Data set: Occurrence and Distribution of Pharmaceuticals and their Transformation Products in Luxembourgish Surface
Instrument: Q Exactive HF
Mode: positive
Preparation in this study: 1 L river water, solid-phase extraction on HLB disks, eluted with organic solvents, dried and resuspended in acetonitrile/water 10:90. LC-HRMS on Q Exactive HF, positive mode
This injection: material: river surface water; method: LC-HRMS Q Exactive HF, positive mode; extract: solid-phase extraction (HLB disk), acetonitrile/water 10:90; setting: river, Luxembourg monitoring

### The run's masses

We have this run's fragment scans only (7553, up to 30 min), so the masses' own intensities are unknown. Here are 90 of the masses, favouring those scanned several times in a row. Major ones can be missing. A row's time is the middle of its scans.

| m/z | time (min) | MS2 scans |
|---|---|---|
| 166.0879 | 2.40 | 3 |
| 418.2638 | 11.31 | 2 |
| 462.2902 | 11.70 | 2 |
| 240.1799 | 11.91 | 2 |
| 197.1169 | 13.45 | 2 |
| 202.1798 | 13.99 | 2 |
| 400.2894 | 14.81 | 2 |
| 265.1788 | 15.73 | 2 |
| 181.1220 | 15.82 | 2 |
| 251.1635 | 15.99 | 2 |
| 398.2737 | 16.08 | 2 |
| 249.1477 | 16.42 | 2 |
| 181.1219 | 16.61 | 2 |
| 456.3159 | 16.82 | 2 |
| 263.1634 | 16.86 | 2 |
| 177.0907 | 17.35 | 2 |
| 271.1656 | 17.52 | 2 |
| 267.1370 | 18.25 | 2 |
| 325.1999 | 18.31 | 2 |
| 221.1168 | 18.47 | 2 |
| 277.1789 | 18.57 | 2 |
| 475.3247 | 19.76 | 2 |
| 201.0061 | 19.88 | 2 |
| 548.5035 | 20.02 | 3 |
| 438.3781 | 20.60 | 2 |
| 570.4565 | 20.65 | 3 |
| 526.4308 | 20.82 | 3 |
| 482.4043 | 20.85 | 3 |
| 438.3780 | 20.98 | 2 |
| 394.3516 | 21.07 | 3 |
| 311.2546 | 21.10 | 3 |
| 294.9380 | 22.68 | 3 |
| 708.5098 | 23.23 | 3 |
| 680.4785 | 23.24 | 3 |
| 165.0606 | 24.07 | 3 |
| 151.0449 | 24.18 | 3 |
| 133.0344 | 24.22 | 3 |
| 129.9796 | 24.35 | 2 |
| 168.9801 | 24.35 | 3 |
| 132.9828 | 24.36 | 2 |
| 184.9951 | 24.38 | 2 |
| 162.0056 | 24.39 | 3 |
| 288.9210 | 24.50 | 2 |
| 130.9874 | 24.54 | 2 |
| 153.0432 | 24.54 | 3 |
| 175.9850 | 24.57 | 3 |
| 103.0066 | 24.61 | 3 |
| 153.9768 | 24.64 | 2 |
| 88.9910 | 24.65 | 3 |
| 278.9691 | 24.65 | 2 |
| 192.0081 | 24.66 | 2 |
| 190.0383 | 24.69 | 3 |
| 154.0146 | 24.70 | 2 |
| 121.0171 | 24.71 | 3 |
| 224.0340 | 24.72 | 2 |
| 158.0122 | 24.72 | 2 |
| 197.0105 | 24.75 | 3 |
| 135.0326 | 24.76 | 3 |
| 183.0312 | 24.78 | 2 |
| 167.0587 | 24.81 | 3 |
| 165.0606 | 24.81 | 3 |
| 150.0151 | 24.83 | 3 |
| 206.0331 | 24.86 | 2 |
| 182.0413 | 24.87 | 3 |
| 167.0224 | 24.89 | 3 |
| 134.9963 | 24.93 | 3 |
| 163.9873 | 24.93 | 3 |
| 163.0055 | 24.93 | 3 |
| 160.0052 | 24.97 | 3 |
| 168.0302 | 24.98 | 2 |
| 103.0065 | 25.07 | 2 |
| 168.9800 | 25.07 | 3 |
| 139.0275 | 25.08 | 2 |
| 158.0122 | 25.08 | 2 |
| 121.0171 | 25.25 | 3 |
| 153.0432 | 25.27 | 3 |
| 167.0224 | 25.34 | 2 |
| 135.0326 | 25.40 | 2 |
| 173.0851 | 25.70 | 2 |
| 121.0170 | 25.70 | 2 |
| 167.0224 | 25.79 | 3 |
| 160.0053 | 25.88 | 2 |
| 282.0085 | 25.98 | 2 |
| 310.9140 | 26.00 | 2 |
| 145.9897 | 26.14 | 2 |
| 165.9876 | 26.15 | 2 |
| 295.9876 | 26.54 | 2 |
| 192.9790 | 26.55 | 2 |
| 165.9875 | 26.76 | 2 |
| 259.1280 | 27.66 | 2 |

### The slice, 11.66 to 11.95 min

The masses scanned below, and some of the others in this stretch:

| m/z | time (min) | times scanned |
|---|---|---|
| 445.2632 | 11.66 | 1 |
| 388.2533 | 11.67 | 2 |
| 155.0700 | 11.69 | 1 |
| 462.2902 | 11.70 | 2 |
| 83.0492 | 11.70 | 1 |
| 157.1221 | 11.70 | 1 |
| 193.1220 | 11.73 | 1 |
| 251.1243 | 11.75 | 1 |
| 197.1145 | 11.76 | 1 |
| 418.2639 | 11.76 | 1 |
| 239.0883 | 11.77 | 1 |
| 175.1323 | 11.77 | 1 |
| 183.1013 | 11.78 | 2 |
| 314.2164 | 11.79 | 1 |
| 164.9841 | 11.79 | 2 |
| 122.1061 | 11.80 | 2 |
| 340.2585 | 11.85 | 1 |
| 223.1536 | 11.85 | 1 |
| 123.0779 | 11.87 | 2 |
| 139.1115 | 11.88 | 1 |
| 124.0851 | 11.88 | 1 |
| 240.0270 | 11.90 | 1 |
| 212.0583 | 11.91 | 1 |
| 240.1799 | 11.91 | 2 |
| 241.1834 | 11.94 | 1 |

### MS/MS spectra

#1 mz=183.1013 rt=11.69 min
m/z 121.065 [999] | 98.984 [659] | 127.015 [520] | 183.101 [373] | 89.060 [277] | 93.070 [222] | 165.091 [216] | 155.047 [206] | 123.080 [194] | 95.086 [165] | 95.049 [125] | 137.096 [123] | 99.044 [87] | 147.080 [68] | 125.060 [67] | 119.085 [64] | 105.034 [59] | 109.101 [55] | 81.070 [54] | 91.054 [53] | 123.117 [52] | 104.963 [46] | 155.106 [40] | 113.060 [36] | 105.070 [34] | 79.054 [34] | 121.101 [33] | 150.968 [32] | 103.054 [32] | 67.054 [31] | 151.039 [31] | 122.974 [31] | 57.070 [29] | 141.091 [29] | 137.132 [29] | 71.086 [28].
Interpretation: Ion C10H15O3+, likely [M+H]+ of C10H14O3; structure open.
Possible structures for C10H14O3 [M+H]+ (probability): 22% 2-(2-phenoxyethoxy)ethanol, OCCOCCOc1ccccc1 | 78% something else
Annotated peaks: 81.070 C6H9+ loss of C4H6O3 | 89.060 C4H9O2+ loss of C6H6O | 91.054 C7H7+ loss of C3H8O3 | 93.070 C7H9+ loss of C3H6O3 | 95.049 C6H7O+ loss of C4H8O2 | 95.086 C7H11+ loss of C3H4O3 | 99.044 C5H7O2+ loss of C5H8O | 105.034 C7H5O+ | 109.101 C8H13+ loss of C2H2O3 | 119.085 C9H11+ loss of CH2O2 + H2O | 121.065 C8H9O+ loss of C2H6O2 | 123.080 C8H11O+ loss of C2H4O2 | 125.060 C7H9O2+ loss of C3H6O | 137.096 C9H13O+ loss of CH2O2 | 147.080 C10H11O+ loss of 2 H2O | 165.091 C10H13O2+ loss of H2O | 183.101 precursor

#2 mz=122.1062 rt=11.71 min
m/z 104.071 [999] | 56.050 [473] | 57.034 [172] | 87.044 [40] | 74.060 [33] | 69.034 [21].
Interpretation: No confident match or formula.

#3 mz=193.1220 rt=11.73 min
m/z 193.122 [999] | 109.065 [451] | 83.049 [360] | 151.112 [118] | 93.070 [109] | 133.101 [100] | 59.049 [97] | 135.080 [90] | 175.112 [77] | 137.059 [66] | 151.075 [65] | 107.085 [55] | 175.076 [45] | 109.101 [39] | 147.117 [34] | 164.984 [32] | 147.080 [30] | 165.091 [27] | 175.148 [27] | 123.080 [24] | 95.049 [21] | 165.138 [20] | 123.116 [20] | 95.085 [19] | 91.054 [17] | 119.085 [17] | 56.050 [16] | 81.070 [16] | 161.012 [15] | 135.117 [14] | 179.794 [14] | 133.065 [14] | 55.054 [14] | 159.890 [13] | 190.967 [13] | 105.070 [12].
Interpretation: Composition C12H17O2+; not identified further.
Annotated peaks: 59.049 C3H7O+ loss of C9H10O | 83.049 C5H7O+ loss of C7H10O | 93.070 C7H9+ loss of C5H8O2 | 95.049 C6H7O+ loss of C6H10O | 95.085 C7H11+ loss of C5H6O2 | 107.085 C8H11+ loss of C4H6O2 | 109.065 C7H9O+ loss of C5H8O | 109.101 C8H13+ loss of C4H4O2 | 123.080 C8H11O+ loss of C4H6O | 123.116 C9H15+ loss of C3H2O2 | 133.101 C10H13+ loss of C2H4O2 | 135.080 C9H11O+ loss of C3H6O | 137.059 C8H9O2+ loss of C4H8 | 147.080 C10H11O+ loss of C2H6O | 147.117 C11H15+ loss of CH2O2 | 151.075 C9H11O2+ loss of C3H6 | 151.112 C10H15O+ loss of C2H2O | 165.091 C10H13O2+ loss of C2H4 | 175.112 C12H15O+ loss of H2O | 193.122 precursor

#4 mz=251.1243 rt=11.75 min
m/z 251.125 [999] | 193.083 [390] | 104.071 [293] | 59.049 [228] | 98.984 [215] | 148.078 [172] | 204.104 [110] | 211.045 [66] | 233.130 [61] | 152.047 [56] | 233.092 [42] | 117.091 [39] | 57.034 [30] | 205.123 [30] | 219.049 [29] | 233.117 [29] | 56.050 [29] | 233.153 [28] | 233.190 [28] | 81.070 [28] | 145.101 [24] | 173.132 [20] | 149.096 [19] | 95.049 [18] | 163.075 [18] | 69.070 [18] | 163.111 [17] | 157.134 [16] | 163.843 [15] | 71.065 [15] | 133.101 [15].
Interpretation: Fragments with one fitting formula: 104.071 C4H10NO2+, 81.070 C6H9+, 59.049 C3H7O+, 57.034 C3H5O+, 56.050 C3H6N+.

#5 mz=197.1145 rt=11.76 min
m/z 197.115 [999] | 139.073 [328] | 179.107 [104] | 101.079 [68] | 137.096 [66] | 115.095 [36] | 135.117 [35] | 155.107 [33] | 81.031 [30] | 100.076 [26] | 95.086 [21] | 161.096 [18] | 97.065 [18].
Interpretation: Ion C9H18NaO3+, likely [M+Na]+ of C9H18O3; structure open.
Possible structures for C9H18O3 [M+Na]+ (probability): 22% 2,4,6-Triethyl-1,3,5-trioxane, CCC1OC(CC)OC(CC)O1 | 12% 1-hydroxypropyl hexanoate, CCCCCC(=O)OC(O)CC | 5% 2,6-dihydroxy-2,6-dimethylheptan-4-one, CC(C)(O)CC(=O)CC(C)(C)O | 3% 4,6-dihydroxy-4,6-dimethylheptan-2-one, CC(=O)CC(C)(O)CC(C)(C)O | 58% something else
Annotated peaks: 81.031 C3H6NaO+ loss of C6H12O2 | 95.086 C7H11+ | 97.065 C6H9O+ | 137.096 C9H13O+ | 139.073 C6H12NaO2+ loss of C3H6O | 155.107 C9H15O2+ | 197.115 precursor

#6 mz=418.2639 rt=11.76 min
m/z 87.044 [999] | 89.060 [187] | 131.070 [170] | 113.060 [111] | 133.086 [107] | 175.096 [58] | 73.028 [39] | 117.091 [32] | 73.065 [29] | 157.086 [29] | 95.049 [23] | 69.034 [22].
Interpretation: Tentatively COC(O)COCCOCCOCCOCCOCCOCCOCCO or a related isomer (C17H36O10, [M+NH4]+).
Possible structures for C17H36O10 [M+NH4]+ (probability): 17% COC(O)COCCOCCOCCOCCOCCOCCOCCO | 83% something else
Annotated peaks: 87.044 C4H7O2+ | 89.060 C4H9O2+ | 113.060 C6H9O2+ | 131.070 C6H11O3+ | 133.086 C6H13O3+ | 175.096 C8H15O4+

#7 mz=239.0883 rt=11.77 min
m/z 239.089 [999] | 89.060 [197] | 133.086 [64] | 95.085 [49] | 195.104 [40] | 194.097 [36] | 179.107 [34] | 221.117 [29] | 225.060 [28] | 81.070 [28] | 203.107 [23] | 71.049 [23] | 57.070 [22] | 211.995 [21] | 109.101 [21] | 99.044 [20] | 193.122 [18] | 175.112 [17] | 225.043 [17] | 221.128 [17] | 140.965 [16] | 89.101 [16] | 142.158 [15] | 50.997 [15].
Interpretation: Ion C10H16NaO5+, likely [M+Na]+ of C10H16O5; structure open. A better scan would help confirm this.
Annotated peaks: 57.070 C4H9+ loss of C6H7NaO5 | 71.049 C4H7O+ loss of C6H9NaO4 | 81.070 C6H9+ loss of C4H7NaO5 | 89.060 C4H9O2+ loss of C6H7NaO3 | 95.085 C7H11+ loss of C3H5NaO5 | 99.044 C5H7O2+ loss of C5H9NaO3 | 109.101 C8H13+ loss of C2H3NaO5 | 133.086 C6H13O3+ loss of C4H3NaO2 | 239.089 precursor

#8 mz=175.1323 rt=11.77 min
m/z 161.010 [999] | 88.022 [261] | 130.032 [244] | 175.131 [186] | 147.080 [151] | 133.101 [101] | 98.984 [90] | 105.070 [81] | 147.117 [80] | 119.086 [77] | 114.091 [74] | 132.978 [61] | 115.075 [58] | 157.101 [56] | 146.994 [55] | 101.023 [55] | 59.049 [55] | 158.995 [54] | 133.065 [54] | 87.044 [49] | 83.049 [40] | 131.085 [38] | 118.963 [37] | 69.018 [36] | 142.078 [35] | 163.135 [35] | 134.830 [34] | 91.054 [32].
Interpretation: Appears at about the same time as scan 5, and the two masses fit one molecule, C9H18O3, as [M+Na]+ there and [M+H]+ here. The ion is then C9H19O3+.

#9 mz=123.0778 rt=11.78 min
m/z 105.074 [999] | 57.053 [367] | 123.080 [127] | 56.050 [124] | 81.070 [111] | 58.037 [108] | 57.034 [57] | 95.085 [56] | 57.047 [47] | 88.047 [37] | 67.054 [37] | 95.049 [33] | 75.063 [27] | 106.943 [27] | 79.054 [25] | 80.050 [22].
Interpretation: Fragments with one fitting formula: 81.070 C6H9+, 57.034 C3H5O+, 56.050 C3H6N+.

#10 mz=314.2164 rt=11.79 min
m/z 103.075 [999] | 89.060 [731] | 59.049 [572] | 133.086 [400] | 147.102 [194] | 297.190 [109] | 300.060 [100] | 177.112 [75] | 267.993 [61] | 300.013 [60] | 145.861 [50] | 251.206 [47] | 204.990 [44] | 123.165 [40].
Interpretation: [M+NH4]+ of C13H28O7, probably hexaethylene glycol monomethyl ether, COCCOCCOCCOCCOCCOCCO.
Possible structures for C13H28O7 [M+NH4]+ (probability): 77% hexaethylene glycol monomethyl ether, COCCOCCOCCOCCOCCOCCO | 23% something else
Annotated peaks: 59.049 C3H7O+ | 89.060 C4H9O2+ | 103.075 C5H11O2+ from *CCOCCOC | 133.086 C6H13O3+ | 147.102 C7H15O3+ from *CCOCCOCCOC | 297.190 C13H29O7+ loss of NH3

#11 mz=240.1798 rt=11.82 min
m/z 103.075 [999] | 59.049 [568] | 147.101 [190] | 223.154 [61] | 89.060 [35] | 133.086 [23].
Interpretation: Best structure, with high confidence: Tetraglyme, COCCOCCOCCOCCOC (C10H22O5, [M+NH4]+).
Possible structures for C10H22O5 [M+NH4]+ (probability): 99% Tetraglyme, COCCOCCOCCOCCOC | 1% something else
Annotated peaks: 59.049 C3H7O+ | 103.075 C5H11O2+ from *CCOCCOC | 147.101 C7H15O3+ from *CCOCCOCCOC | 223.154 C10H23O5+ loss of NH3

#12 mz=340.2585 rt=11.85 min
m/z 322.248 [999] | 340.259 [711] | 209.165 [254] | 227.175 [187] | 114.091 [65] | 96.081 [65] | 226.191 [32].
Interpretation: [M+H]+ of C18H33N3O3, probably O=C1CCCCCNC(=O)CCCCCNC(=O)CCCCCN1. Class: Lactams.
Possible structures for C18H33N3O3 [M+H]+ (probability): 75% O=C1CCCCCNC(=O)CCCCCNC(=O)CCCCCN1 | 25% something else
Annotated peaks: 96.081 C6H10N+ | 114.091 C6H12NO+ | 209.165 C12H21N2O+ loss of C6H13NO2 | 227.175 C12H23N2O2+ loss of C6H11NO | 322.248 C18H32N3O2+ loss of H2O | 340.259 precursor

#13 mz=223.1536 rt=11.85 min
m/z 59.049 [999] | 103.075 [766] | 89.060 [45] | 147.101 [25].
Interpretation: Comes out with scan 11, and the two masses fit one molecule, C10H22O5, as [M+NH4]+ there and [M+H]+ here. Tentatively Tetraglyme, COCCOCCOCCOCCOC (C10H22O5, [M+H]+). Class: Organooxygen compounds.
Possible structures for C10H22O5 [M+H]+ (probability): 64% Tetraglyme, COCCOCCOCCOCCOC | 36% something else
Annotated peaks: 59.049 C3H7O+ loss of C7H16O4 | 89.060 C4H9O2+ loss of C6H14O3 | 103.075 C5H11O2+ loss of C5H12O3

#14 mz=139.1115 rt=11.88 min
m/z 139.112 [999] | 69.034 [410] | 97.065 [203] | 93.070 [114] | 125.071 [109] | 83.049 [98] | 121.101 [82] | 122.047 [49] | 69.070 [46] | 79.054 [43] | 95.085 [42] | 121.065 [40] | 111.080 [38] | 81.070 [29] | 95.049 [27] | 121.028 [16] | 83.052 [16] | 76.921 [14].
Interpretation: C9H14O, [M+H]+: Isophorone or an isomer (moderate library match). CC1=CC(=O)CC(C)(C)C1.
Annotated peaks: 69.034 C4H5O+ loss of C5H10 | 79.054 C6H7+ loss of C3H8O | 81.070 C6H9+ loss of C3H6O | 83.049 C5H7O+ loss of C4H8 | 93.070 C7H9+ loss of C2H6O | 95.085 C7H11+ loss of C2H4O | 97.065 C6H9O+ loss of C3H6 | 111.080 C7H11O+ loss of C2H4 | 121.101 C9H13+ loss of H2O | 139.112 precursor

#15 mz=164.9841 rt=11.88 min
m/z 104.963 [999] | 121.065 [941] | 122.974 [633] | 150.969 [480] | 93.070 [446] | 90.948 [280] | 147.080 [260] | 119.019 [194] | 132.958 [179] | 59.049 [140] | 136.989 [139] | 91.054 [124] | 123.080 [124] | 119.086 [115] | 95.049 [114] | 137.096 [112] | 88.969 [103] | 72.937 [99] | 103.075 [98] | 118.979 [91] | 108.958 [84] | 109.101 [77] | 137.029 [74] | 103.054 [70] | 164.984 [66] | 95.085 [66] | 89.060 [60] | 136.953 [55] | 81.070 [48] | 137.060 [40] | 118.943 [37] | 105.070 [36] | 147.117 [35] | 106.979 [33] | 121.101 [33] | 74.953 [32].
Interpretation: Probably not a sample metabolite as such: iron adduct ion, FeC3H9O4+.

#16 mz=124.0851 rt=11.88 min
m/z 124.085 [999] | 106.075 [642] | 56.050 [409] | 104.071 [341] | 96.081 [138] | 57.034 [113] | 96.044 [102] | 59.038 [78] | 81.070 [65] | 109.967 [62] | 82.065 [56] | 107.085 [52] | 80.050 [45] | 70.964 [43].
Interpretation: Neutral losses: H2O to 106.075. Fragments with one fitting formula: 96.081 C6H10N+, 82.065 C5H8N+, 81.070 C6H9+, 56.050 C3H6N+.

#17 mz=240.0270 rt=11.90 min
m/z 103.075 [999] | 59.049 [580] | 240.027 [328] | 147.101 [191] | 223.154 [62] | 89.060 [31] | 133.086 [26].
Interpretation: Fragments with one fitting formula: 59.049 C3H7O+. Candidate ion formulas, none certain: C6H11NO7P+ 0.28.

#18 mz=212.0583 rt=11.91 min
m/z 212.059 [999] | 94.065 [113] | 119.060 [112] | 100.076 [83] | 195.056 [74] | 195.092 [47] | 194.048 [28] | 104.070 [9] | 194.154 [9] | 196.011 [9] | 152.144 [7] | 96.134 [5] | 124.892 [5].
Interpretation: Neutral losses: H2O to 194.048. Fragments with one fitting formula: 119.060 C7H7N2+, 104.070 C4H10NO2+, 94.065 C6H8N+. Candidate ion formulas, none certain: C9H11ClN3O+ 0.48; C8H11N3O2P+ 0.11.

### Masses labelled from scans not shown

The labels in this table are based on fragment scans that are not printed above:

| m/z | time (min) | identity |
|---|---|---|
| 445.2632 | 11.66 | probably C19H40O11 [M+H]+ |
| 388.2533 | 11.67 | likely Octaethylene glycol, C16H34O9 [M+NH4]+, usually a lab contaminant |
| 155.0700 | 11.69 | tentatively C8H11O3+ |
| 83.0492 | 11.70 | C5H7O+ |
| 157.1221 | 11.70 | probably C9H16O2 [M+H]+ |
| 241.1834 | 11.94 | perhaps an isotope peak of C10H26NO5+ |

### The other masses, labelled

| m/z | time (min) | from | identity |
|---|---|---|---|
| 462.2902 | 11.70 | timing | probably [M+NH4]+ of the molecule that gives 445.2632 (C19H40O11) |
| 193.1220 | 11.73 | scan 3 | C12H17O2+ |
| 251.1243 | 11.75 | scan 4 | unknown |
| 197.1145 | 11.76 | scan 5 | probably C9H18O3 [M+Na]+ |
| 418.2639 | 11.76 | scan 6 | tentatively COC(O)COCCOCCOCCOCCOCCOCCOCCO or an isomer, C17H36O10 [M+NH4]+, usually a lab contaminant |
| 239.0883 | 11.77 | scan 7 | probably C10H16O5 [M+Na]+ |
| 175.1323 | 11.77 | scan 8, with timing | probably [M+H]+ of the molecule that gives 197.1145 (C9H18O3) |
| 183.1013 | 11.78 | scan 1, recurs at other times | probably C10H14O3 [M+H]+ (perhaps background, or a peak's tail) |
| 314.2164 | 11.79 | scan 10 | likely hexaethylene glycol monomethyl ether, C13H28O7 [M+NH4]+, usually a lab contaminant |
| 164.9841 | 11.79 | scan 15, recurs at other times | probably an iron adduct ion (perhaps background, or a peak's tail) |
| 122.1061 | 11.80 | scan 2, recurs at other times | unknown (perhaps background, or a peak's tail) |
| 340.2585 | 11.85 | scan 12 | likely O=C1CCCCCNC(=O)CCCCCNC(=O)CCCCCN1, C18H33N3O3 [M+H]+, usually a lab contaminant |
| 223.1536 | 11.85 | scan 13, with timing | probably [M+H]+ of the molecule that gives 240.1799 (Tetraglyme), usually a lab contaminant |
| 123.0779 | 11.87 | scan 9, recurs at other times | unknown (perhaps background, or a peak's tail) |
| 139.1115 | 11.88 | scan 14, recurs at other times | tentatively Isophorone or an isomer, C9H14O [M+H]+ (perhaps background, or a peak's tail) |
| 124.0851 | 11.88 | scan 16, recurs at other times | unknown (perhaps background, or a peak's tail) |
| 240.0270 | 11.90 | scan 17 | unknown |
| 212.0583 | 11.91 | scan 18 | unknown |
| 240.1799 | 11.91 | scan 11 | Tetraglyme, C10H22O5 [M+NH4]+, usually a lab contaminant |

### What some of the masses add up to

- At 11.66 min, 2 masses probably come from one molecule, C19H40O11: 445.2632 [M+H]+ and 462.2902 [M+NH4]+.
- At 11.76 min, 2 masses probably come from one molecule, C9H18O3: 197.1145 [M+Na]+ and 175.1323 [M+H]+.
- At 11.91 min, 2 masses probably come from one molecule, Tetraglyme (C10H22O5), usually a lab contaminant: 240.1799 [M+NH4]+ and 223.1536 [M+H]+.